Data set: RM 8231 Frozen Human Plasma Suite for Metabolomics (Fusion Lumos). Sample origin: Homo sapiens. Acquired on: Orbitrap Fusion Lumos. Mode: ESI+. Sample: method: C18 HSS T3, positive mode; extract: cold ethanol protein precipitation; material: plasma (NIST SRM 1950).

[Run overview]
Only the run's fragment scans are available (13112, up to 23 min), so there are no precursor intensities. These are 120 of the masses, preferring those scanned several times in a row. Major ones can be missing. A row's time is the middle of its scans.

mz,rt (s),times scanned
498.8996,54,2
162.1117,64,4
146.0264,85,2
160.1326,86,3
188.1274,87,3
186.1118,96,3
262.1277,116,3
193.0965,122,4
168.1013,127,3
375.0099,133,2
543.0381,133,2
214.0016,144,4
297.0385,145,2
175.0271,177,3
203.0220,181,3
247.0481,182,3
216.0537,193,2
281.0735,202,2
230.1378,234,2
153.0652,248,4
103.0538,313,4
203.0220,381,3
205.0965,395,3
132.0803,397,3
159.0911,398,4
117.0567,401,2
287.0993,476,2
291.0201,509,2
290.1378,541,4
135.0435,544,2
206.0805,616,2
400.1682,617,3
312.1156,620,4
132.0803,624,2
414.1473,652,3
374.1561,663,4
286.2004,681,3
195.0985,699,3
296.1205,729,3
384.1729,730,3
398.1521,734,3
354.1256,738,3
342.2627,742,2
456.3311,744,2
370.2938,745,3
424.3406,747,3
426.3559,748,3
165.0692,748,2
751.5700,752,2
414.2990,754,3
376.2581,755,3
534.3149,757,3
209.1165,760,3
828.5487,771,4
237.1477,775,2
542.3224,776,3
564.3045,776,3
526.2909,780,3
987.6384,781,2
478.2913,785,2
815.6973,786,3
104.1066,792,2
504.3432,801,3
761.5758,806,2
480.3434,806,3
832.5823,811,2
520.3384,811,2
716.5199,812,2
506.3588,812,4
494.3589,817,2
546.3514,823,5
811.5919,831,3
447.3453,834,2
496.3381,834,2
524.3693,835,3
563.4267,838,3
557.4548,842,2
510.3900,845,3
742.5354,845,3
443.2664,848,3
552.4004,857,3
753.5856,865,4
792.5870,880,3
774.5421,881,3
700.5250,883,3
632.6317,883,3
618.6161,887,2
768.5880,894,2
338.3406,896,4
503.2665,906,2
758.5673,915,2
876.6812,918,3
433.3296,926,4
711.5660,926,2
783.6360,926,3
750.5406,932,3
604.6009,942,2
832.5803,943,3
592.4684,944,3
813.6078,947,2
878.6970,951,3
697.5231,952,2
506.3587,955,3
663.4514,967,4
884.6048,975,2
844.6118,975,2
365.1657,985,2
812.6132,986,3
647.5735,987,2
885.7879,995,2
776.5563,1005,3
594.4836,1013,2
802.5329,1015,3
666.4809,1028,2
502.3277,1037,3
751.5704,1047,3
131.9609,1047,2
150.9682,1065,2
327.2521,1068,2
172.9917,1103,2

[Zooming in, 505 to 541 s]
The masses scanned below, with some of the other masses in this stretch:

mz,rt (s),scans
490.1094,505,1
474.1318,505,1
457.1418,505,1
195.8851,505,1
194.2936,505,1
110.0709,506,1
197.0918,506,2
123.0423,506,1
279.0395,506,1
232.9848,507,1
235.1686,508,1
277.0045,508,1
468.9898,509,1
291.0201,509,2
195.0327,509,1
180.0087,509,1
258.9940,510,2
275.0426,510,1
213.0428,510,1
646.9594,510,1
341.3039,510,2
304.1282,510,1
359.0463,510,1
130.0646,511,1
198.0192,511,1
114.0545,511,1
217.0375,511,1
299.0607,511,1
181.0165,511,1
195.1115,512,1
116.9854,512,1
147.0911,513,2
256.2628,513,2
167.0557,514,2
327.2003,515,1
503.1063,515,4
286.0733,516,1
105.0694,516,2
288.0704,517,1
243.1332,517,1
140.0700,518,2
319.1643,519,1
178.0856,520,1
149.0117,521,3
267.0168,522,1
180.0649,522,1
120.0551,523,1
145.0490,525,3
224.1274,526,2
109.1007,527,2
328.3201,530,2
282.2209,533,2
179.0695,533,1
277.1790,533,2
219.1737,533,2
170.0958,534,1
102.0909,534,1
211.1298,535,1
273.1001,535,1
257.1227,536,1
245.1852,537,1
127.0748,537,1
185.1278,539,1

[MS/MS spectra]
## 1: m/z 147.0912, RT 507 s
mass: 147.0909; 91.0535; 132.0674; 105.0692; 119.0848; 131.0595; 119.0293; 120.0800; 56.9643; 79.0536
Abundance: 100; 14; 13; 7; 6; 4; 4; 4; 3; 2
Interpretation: Tentatively Dimethylbenzimidazole, Cc1cc2nc[nH]c2cc1C (C9H10N2, [M+H]+).
Chance of each structure for C9H10N2 [M+H]+:
- Dimethylbenzimidazole, Cc1cc2nc[nH]c2cc1C, p=0.59
- 5-methyl-1,5-dihydrocyclohepta[d]imidazole, CC1C=CC=c2[nH]cnc2=C1, p=0.05
- other, p=0.36
Assigned peaks:
- 79.0536: C6H7+ (loss of C3H4N2)
- 91.0535: C7H7+ (loss of C2H4N2)
- 105.0692: C8H9+ (loss of CH2N2)
- 120.0800: C8H10N+ (loss of HCN)
- 131.0595: C8H7N2+ (loss of CH4)
- 132.0674: C8H8N2+•
- 147.0909: C9H11N2+ (precursor)

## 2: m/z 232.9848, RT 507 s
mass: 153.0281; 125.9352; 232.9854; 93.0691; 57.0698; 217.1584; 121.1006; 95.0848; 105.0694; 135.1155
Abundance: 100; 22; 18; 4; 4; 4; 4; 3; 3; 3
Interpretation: Losses from the precursor: SO3 to 153.0281. By mass alone: 153.0281 C6H5N2O3+.

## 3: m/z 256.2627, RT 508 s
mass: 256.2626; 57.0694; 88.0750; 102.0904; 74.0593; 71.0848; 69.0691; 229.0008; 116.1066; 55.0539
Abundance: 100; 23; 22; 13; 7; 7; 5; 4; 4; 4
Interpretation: [M+H]+ of C16H33NO; probably Palmitamide, CCCCCCCCCCCCCCCC(N)=O or a near isomer. Likely class: Fatty Acyls.
Assigned peaks:
- 55.0539: C4H7+
- 57.0694: C4H9+ (loss of C12H25NO)
- 69.0691: C5H9+ (loss of C11H25NO)
- 71.0848: C5H11+ (loss of C11H23NO)
- 74.0593: C3H8NO+ (loss of C13H26)
- 88.0750: C4H10NO+ (loss of C12H24)
- 102.0904: C5H12NO+ (loss of C11H22)
- 116.1066: C6H14NO+ (loss of C10H20)
- 256.2626: C16H34NO+ (precursor)

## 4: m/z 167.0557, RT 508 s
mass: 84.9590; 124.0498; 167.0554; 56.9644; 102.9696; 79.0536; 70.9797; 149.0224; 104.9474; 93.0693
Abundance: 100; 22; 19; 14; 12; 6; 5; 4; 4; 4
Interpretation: Ion formula probably C6H7N4O2+. This spectrum alone may not be enough to confirm it. Much of the strong signal is not assigned to this ion.

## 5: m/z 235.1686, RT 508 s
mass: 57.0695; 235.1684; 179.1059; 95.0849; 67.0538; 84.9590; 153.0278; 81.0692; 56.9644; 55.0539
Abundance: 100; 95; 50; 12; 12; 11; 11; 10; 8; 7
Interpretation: Tentatively 3,5-Ditert-butyl-4-hydroxybenzaldehyde, CC(C)(C)c1cc(C=O)cc(C(C)(C)C)c1O or a related isomer (C15H22O2, [M+H]+).
Chance of each structure for C15H22O2 [M+H]+:
- 3,5-Ditert-butyl-4-hydroxybenzaldehyde, CC(C)(C)c1cc(C=O)cc(C(C)(C)C)c1O, p=0.36
- 3,5-Di-tert-butylsalicylaldehyde, CC(C)(C)c1cc(C=O)c(O)c(C(C)(C)C)c1, p=0.12
- other, p=0.52
Assigned peaks:
- 55.0539: C4H7+ (loss of C11H16O2)
- 57.0695: C4H9+ (loss of C11H14O2)
- 67.0538: C5H7+ (loss of C10H16O2)
- 81.0692: C6H9+ (loss of C9H14O2)
- 95.0849: C7H11+ (loss of C8H12O2)
- 179.1059: C11H15O2+ (loss of C4H8)
- 235.1684: C15H23O2+ (precursor)

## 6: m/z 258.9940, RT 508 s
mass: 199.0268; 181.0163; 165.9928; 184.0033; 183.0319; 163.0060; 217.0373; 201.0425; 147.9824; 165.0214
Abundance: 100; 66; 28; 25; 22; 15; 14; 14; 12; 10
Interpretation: Reads as metal adduct ion.

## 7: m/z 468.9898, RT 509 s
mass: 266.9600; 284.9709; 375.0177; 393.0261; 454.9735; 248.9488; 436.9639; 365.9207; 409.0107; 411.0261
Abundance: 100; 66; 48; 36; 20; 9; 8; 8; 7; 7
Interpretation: Tentative formulas, best first: C14H13O16S+, score 0.09.

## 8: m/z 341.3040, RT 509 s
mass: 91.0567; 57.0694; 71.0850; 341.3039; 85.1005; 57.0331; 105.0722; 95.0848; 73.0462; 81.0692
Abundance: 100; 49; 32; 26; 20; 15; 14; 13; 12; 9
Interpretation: The ion is C21H41O3+. Likely class: Glycerolipids.
Assigned peaks:
- 57.0331: C3H5O+
- 57.0694: C4H9+
- 71.0850: C5H11+
- 81.0692: C6H9+
- 85.1005: C6H13+
- 95.0848: C7H11+
- 341.3039: C21H41O3+ (precursor)

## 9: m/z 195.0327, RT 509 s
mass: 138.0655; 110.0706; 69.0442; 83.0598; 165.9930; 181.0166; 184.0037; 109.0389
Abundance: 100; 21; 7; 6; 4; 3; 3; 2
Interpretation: By mass alone: 83.0598 C4H7N2+, 69.0442 C3H5N2+.

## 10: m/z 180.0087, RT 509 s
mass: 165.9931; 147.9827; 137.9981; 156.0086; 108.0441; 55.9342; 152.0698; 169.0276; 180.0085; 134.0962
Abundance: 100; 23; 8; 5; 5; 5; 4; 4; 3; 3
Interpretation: Probably not a sample metabolite as such: calcium adduct ion, CaC7H8O3+.

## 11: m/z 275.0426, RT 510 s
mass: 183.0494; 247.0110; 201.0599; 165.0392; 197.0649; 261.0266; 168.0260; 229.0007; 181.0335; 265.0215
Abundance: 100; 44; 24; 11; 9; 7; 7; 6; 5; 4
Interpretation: Losses from the precursor: C2H4 to 247.0110. By mass alone: 165.0392 C6H5N4O2+.

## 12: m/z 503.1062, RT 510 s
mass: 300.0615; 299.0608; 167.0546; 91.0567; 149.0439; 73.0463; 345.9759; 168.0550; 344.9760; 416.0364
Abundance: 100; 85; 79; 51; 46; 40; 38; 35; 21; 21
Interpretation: Reads as siloxane background ion.

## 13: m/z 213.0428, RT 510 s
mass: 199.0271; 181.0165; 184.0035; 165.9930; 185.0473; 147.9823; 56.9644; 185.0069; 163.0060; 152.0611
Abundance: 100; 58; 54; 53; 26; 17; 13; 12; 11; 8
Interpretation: Probably not a sample metabolite as such: calcium adduct ion, CaC8H13O4+.

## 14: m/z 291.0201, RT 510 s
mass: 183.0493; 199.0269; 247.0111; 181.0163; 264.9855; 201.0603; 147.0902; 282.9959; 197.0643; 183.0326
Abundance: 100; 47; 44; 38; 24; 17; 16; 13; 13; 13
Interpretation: Reads as metal adduct ion. A better scan would help confirm this.

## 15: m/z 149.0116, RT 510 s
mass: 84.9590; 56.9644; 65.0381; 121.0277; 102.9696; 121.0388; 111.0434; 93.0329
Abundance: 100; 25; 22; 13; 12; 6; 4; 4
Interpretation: Losses from the precursor: C2H6O to 102.9696.

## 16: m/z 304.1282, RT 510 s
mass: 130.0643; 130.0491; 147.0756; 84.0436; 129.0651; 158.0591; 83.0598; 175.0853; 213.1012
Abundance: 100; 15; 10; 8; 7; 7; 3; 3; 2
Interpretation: [M+H]+ of C15H17N3O4, probably indol-3-ylacetylglutamine, NC(=O)CCC(NC(=O)Cc1c[nH]c2ccccc12)C(=O)O. Likely class: Carboxylic acids and derivatives.
Chance of each structure for C15H17N3O4 [M+H]+:
- indol-3-ylacetylglutamine, NC(=O)CCC(NC(=O)Cc1c[nH]c2ccccc12)C(=O)O, p=0.72
- other, p=0.28
Assigned peaks:
- 84.0436: C4H6NO+
- 129.0651: C5H9N2O2+ (loss of C10H9NO2)
- 130.0491: C5H8NO3+ from *C(CCC(N)=O)C(=O)O
- 130.0643: C9H8N+ indolylmethyl (quinolinium)
- 147.0756: C5H11N2O3+ from *NC(CCC(N)=O)C(=O)O
- 158.0591: C10H8NO+ from *C(=O)Cc1c[nH]c2ccccc12

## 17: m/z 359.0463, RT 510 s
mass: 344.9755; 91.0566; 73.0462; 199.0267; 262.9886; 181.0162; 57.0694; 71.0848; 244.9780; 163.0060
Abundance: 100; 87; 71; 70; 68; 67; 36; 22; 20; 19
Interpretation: By mass alone: 71.0848 C5H11+, 57.0694 C4H9+.

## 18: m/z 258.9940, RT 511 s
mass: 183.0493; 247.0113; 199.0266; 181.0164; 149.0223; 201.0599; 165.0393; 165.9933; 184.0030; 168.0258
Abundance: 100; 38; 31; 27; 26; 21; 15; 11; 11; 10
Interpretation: Reads as metal adduct ion. A better scan would help confirm this.

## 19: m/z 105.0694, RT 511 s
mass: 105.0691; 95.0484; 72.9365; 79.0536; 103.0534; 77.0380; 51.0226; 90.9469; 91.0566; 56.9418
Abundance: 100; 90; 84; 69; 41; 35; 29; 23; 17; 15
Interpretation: Ion formula probably C8H9+.

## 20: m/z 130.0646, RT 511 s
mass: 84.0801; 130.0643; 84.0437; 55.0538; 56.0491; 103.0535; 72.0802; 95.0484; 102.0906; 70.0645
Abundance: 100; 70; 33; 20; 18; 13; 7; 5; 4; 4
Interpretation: Ion formula probably C9H8N+. This spectrum alone may not be enough to confirm it. Much of the strong signal is not assigned to this ion.

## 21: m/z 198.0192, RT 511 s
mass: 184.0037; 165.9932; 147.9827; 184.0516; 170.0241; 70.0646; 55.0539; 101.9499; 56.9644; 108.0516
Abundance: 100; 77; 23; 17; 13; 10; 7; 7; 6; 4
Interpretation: Probably not a sample metabolite as such: calcium adduct ion, CaC7H10O4+.

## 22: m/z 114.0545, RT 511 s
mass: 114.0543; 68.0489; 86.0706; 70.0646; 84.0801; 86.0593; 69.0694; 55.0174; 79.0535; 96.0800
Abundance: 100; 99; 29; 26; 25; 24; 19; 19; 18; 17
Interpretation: Ion C5H8NO2+, likely [M+H]+ of C5H7NO2; structure open.
Assigned peaks:
- 55.0174: C3H3O+ (loss of C2H5NO)
- 68.0489: C4H6N+ (loss of CH2O2)
- 70.0646: C4H8N+ (loss of CO2)
- 86.0593: C4H8NO+ (loss of CO)
- 114.0543: C5H8NO2+ (precursor)

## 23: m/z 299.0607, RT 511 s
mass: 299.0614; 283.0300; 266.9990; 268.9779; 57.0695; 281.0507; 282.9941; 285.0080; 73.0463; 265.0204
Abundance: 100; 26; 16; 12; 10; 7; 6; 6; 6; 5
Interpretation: By mass alone: 57.0695 C4H9+.

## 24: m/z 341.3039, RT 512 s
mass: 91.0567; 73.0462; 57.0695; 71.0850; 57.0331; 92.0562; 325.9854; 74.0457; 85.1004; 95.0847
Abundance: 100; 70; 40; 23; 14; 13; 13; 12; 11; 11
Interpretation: The ion is C21H41O3+. A better scan would help confirm this. Much of the strong signal is not assigned to this ion.

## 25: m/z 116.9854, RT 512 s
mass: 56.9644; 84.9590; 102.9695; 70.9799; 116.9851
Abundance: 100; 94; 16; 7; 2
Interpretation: Reads as inorganic or metal-containing ion.

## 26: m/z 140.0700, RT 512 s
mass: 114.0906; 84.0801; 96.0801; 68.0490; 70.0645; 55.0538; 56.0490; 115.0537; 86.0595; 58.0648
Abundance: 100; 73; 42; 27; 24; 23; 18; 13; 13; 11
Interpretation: The ion is C7H10NO2+.
Assigned peaks:
- 55.0538: C4H7+ (loss of C3H3NO2)
- 56.0490: C3H6N+ (loss of C4H4O2)
- 58.0648: C3H8N+ (loss of C4H2O2)
- 68.0490: C4H6N+ (loss of C3H4O2)
- 70.0645: C4H8N+ (loss of C3H2O2)
- 84.0801: C5H10N+ (loss of C2O2)
- 86.0595: C4H8NO+ (loss of C3H2O)
- 96.0801: C6H10N+ (loss of CO2)

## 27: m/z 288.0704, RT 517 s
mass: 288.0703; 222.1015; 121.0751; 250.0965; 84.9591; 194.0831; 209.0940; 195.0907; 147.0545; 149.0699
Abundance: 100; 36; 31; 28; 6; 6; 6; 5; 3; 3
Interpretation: Tentatively 7-Aminoclonazepam, Nc1ccc2c(c1)C(c1ccccc1Cl)=NCC(=O)N2 (C15H12ClN3O, [M+H]+). Likely class: Benzodiazepines. The selected precursor is its M+2 isotope peak.

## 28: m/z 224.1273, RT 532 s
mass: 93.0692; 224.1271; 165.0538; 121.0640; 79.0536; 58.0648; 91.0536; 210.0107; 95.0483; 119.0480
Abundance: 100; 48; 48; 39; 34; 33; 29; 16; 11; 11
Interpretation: The ion is C12H18NO3+.
Chance of each structure for C12H18NO3 [M]+:
- tyrosine betaine, C[N+](C)(C)C(Cc1ccc(O)cc1)C(=O)O, p=0.10
- C[N+](C)(C)CC(OC(=O)O)c1ccccc1 (in silico), p=0.05
- other, p=0.85
Assigned peaks:
- 58.0648: C3H8N+ (loss of C9H10O3)
- 79.0536: C6H7+ (loss of C6H11NO3)
- 91.0536: C7H7+ (loss of C5H11NO3)
- 93.0692: C7H9+ (loss of C5H9NO3)
- 95.0483: C6H7O+ (loss of C6H11NO2)
- 119.0480: C8H7O+ (loss of C4H11NO2)
- 121.0640: C8H9O+ (loss of C4H9NO2)
- 165.0538: C9H9O3+ (loss of C3H9N)
- 224.1271: C12H18NO3+ (precursor)

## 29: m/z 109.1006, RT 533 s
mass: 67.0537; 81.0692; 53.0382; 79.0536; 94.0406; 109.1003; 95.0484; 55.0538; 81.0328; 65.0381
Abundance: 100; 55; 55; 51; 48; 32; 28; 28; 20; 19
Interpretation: The ion is C8H13+.
Assigned peaks:
- 53.0382: C4H5+ (loss of C4H8)
- 55.0538: C4H7+ (loss of C4H6)
- 65.0381: C5H5+ (loss of C3H8)
- 67.0537: C5H7+ (loss of C3H6)
- 79.0536: C6H7+ (loss of C2H6)
- 81.0692: C6H9+ (loss of C2H4)
- 109.1003: C8H13+ (precursor)

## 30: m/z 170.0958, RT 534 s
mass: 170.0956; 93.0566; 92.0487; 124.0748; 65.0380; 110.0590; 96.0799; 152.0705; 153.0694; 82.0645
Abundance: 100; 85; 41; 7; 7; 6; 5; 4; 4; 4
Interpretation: The ion is C12H12N+. Likely class: Benzene and substituted derivatives.
Assigned peaks:
- 65.0380: C5H5+ (loss of C7H7N)
- 82.0645: C5H8N+ (loss of C7H4)
- 92.0487: C6H6N+ (loss of C6H6)
- 93.0566: C6H7N+•
- 153.0694: C12H9+ (loss of NH3)
- 170.0956: C12H12N+ (precursor)

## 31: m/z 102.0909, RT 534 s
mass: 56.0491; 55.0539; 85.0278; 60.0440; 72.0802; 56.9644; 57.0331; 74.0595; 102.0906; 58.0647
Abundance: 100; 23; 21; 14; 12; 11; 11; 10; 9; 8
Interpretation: The ion is C5H12NO+. May be an in-source fragment.
Assigned peaks:
- 55.0539: C4H7+ (loss of CH5NO)
- 56.0491: C3H6N+ (loss of C2H6O)
- 57.0331: C3H5O+ (loss of C2H7N)
- 58.0647: C3H8N+ (loss of C2H4O)
- 60.0440: C2H6NO+ (loss of C3H6)
- 72.0802: C4H10N+ (loss of CH2O)
- 74.0595: C3H8NO+ (loss of C2H4)
- 102.0906: C5H12NO+ (precursor)

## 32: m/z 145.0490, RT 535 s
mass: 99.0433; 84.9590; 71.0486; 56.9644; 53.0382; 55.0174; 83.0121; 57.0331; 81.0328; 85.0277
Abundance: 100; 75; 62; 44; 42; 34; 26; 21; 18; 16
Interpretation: The ion is C6H9O4+.
Assigned peaks:
- 53.0382: C4H5+ (loss of C2H4O4)
- 55.0174: C3H3O+ (loss of C3H6O3)
- 57.0331: C3H5O+ (loss of C3H4O3)
- 71.0486: C4H7O+ (loss of C2H2O3)
- 81.0328: C5H5O+ (loss of CH2O2 + H2O)
- 83.0121: C4H3O2+ (loss of C2H6O2)
- 85.0277: C4H5O2+ (loss of C2H4O2)
- 99.0433: C5H7O2+ (loss of CH2O2)

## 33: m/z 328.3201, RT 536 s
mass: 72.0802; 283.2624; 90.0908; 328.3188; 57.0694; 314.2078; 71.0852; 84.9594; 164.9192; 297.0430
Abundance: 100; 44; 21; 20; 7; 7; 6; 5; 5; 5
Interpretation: Ion C20H42NO2+, likely [M+H]+ of C20H41NO2; structure open. Likely class: Fatty Acyls.
Chance of each structure for C20H41NO2 [M+H]+:
- 2-(dimethylamino)ethyl hexadecanoate, CCCCCCCCCCCCCCCC(=O)OCCN(C)C, p=0.16
- 1-(dimethylamino)ethyl hexadecanoate, CCCCCCCCCCCCCCCC(=O)OC(C)N(C)C, p=0.09
- other, p=0.75
Assigned peaks:
- 57.0694: C4H9+
- 71.0852: C5H11+
- 72.0802: C4H10N+
- 90.0908: C4H12NO+
- 328.3188: C20H42NO2+ (precursor)

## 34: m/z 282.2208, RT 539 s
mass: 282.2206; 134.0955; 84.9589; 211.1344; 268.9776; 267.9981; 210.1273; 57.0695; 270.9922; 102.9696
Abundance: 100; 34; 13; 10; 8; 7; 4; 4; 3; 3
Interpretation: The ion is C20H28N+. Likely class: Benzene and substituted derivatives.
Chance of each structure for C20H27N [M+H]+:
- N-phenyl-4-(2,4,4-trimethylpentan-2-yl)aniline, CC(C)(C)CC(C)(C)c1ccc(Nc2ccccc2)cc1, p=0.15
- DBDPA, CC(C)(C)c1ccc(Nc2ccc(C(C)(C)C)cc2)cc1, p=0.04
- other, p=0.81
Assigned peaks:
- 57.0695: C4H9+
- 134.0955: C9H12N+ (loss of C11H16)
- 211.1344: C15H17N+•
- 282.2206: C20H28N+ (precursor)

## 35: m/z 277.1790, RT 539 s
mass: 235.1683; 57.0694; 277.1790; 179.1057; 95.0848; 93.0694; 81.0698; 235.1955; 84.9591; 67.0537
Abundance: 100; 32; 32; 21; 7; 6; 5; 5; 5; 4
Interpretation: The ion is C17H25O3+.
Assigned peaks:
- 57.0694: C4H9+
- 67.0537: C5H7+
- 81.0698: C6H9+ (loss of C11H16O3)
- 93.0694: C7H9+ (loss of C10H16O3)
- 95.0848: C7H11+ (loss of C10H14O3)
- 179.1057: C11H15O2+ (loss of C6H10O)
- 235.1683: C15H23O2+ (loss of C2H2O)
- 277.1790: C17H25O3+ (precursor)

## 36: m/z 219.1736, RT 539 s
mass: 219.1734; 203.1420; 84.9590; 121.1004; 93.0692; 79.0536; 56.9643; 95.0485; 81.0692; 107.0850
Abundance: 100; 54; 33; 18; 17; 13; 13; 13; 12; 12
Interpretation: The ion is C15H23O+.
Chance of each structure for C15H24O2 [M+H-H2O]+:
- 3,5-Di-tert-butyl-4-hydroxybenzyl alcohol, CC(C)(C)c1cc(CO)cc(C(C)(C)C)c1O, p=0.28
- other, p=0.72
Assigned peaks:
- 79.0536: C6H7+ (loss of C9H16O)
- 81.0692: C6H9+ (loss of C9H14O)
- 93.0692: C7H9+ (loss of C8H14O)
- 95.0485: C6H7O+ (loss of C9H16)
- 107.0850: C8H11+ (loss of C7H12O)
- 121.1004: C9H13+ (loss of C6H10O)
- 203.1420: C14H19O+ (loss of CH4)
- 219.1734: C15H23O+ (precursor)

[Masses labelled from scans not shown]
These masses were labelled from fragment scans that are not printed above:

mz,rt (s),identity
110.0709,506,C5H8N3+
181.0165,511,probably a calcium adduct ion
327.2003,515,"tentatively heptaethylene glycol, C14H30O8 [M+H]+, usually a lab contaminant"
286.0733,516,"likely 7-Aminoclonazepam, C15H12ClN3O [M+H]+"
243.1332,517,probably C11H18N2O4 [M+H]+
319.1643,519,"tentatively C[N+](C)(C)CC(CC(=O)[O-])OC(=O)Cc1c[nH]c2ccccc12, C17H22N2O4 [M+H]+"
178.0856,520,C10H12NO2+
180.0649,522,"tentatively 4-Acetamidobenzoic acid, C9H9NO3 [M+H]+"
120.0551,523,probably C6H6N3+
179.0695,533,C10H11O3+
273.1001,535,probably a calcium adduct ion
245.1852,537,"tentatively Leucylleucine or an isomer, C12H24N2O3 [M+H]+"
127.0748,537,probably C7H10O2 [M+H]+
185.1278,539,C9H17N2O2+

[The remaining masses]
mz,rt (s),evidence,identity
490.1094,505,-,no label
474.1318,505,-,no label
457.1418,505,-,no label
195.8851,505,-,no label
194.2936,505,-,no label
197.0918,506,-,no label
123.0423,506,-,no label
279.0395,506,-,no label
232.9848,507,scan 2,no label
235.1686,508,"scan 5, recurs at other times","tentatively 3,5-Ditert-butyl-4-hydroxybenzaldehyde or an isomer, C15H22O2 [M+H]+, usually a lab contaminant (perhaps background, or a peak's tail)"
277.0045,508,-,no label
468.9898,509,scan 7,no label
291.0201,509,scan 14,probably a metal adduct ion
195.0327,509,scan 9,no label
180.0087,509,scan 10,probably a calcium adduct ion
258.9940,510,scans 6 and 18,probably a metal adduct ion
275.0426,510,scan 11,no label
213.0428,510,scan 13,probably a calcium adduct ion
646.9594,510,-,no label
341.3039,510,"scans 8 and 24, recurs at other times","C21H41O3+ (perhaps background, or a peak's tail)"
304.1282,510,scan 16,"likely indol-3-ylacetylglutamine, C15H17N3O4 [M+H]+"
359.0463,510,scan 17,no label
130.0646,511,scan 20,tentatively C9H8N+ (the spectrum may be mixed)
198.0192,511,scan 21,probably a calcium adduct ion
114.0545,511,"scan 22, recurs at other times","probably C5H7NO2 [M+H]+ (perhaps background, or a peak's tail)"
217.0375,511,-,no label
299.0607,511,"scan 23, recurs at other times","no label (perhaps background, or a peak's tail)"
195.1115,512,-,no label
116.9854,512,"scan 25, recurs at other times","probably an inorganic or metal-containing ion (perhaps background, or a peak's tail)"
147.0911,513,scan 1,"tentatively Dimethylbenzimidazole, C9H10N2 [M+H]+"
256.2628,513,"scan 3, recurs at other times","likely Palmitamide or an isomer, C16H33NO [M+H]+, usually a lab contaminant (perhaps background, or a peak's tail)"
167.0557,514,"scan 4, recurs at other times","tentatively C6H7N4O2+ (the spectrum may be mixed) (perhaps background, or a peak's tail)"
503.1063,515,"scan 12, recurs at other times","probably a siloxane background ion (perhaps background, or a peak's tail)"
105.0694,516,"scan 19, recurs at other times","tentatively C8H9+ (perhaps background, or a peak's tail)"
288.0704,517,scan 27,perhaps an isotope peak of C15H13ClN3O+
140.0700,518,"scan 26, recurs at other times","C7H10NO2+ (perhaps background, or a peak's tail)"
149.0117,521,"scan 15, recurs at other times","no label (perhaps background, or a peak's tail)"
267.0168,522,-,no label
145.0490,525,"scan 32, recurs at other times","C6H9O4+ (perhaps background, or a peak's tail)"
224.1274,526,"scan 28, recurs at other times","C12H18NO3+ (perhaps background, or a peak's tail)"
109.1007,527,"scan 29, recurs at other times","C8H13+ (perhaps background, or a peak's tail)"
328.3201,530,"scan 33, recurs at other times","probably C20H41NO2 [M+H]+ (perhaps background, or a peak's tail)"
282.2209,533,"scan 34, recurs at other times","C20H28N+ (perhaps background, or a peak's tail)"
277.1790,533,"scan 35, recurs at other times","C17H25O3+ (perhaps background, or a peak's tail)"
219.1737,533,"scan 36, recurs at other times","C15H23O+ (perhaps background, or a peak's tail)"
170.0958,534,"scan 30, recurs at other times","C12H12N+ (perhaps background, or a peak's tail)"
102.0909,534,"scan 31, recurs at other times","C5H12NO+ (perhaps background, or a peak's tail)"
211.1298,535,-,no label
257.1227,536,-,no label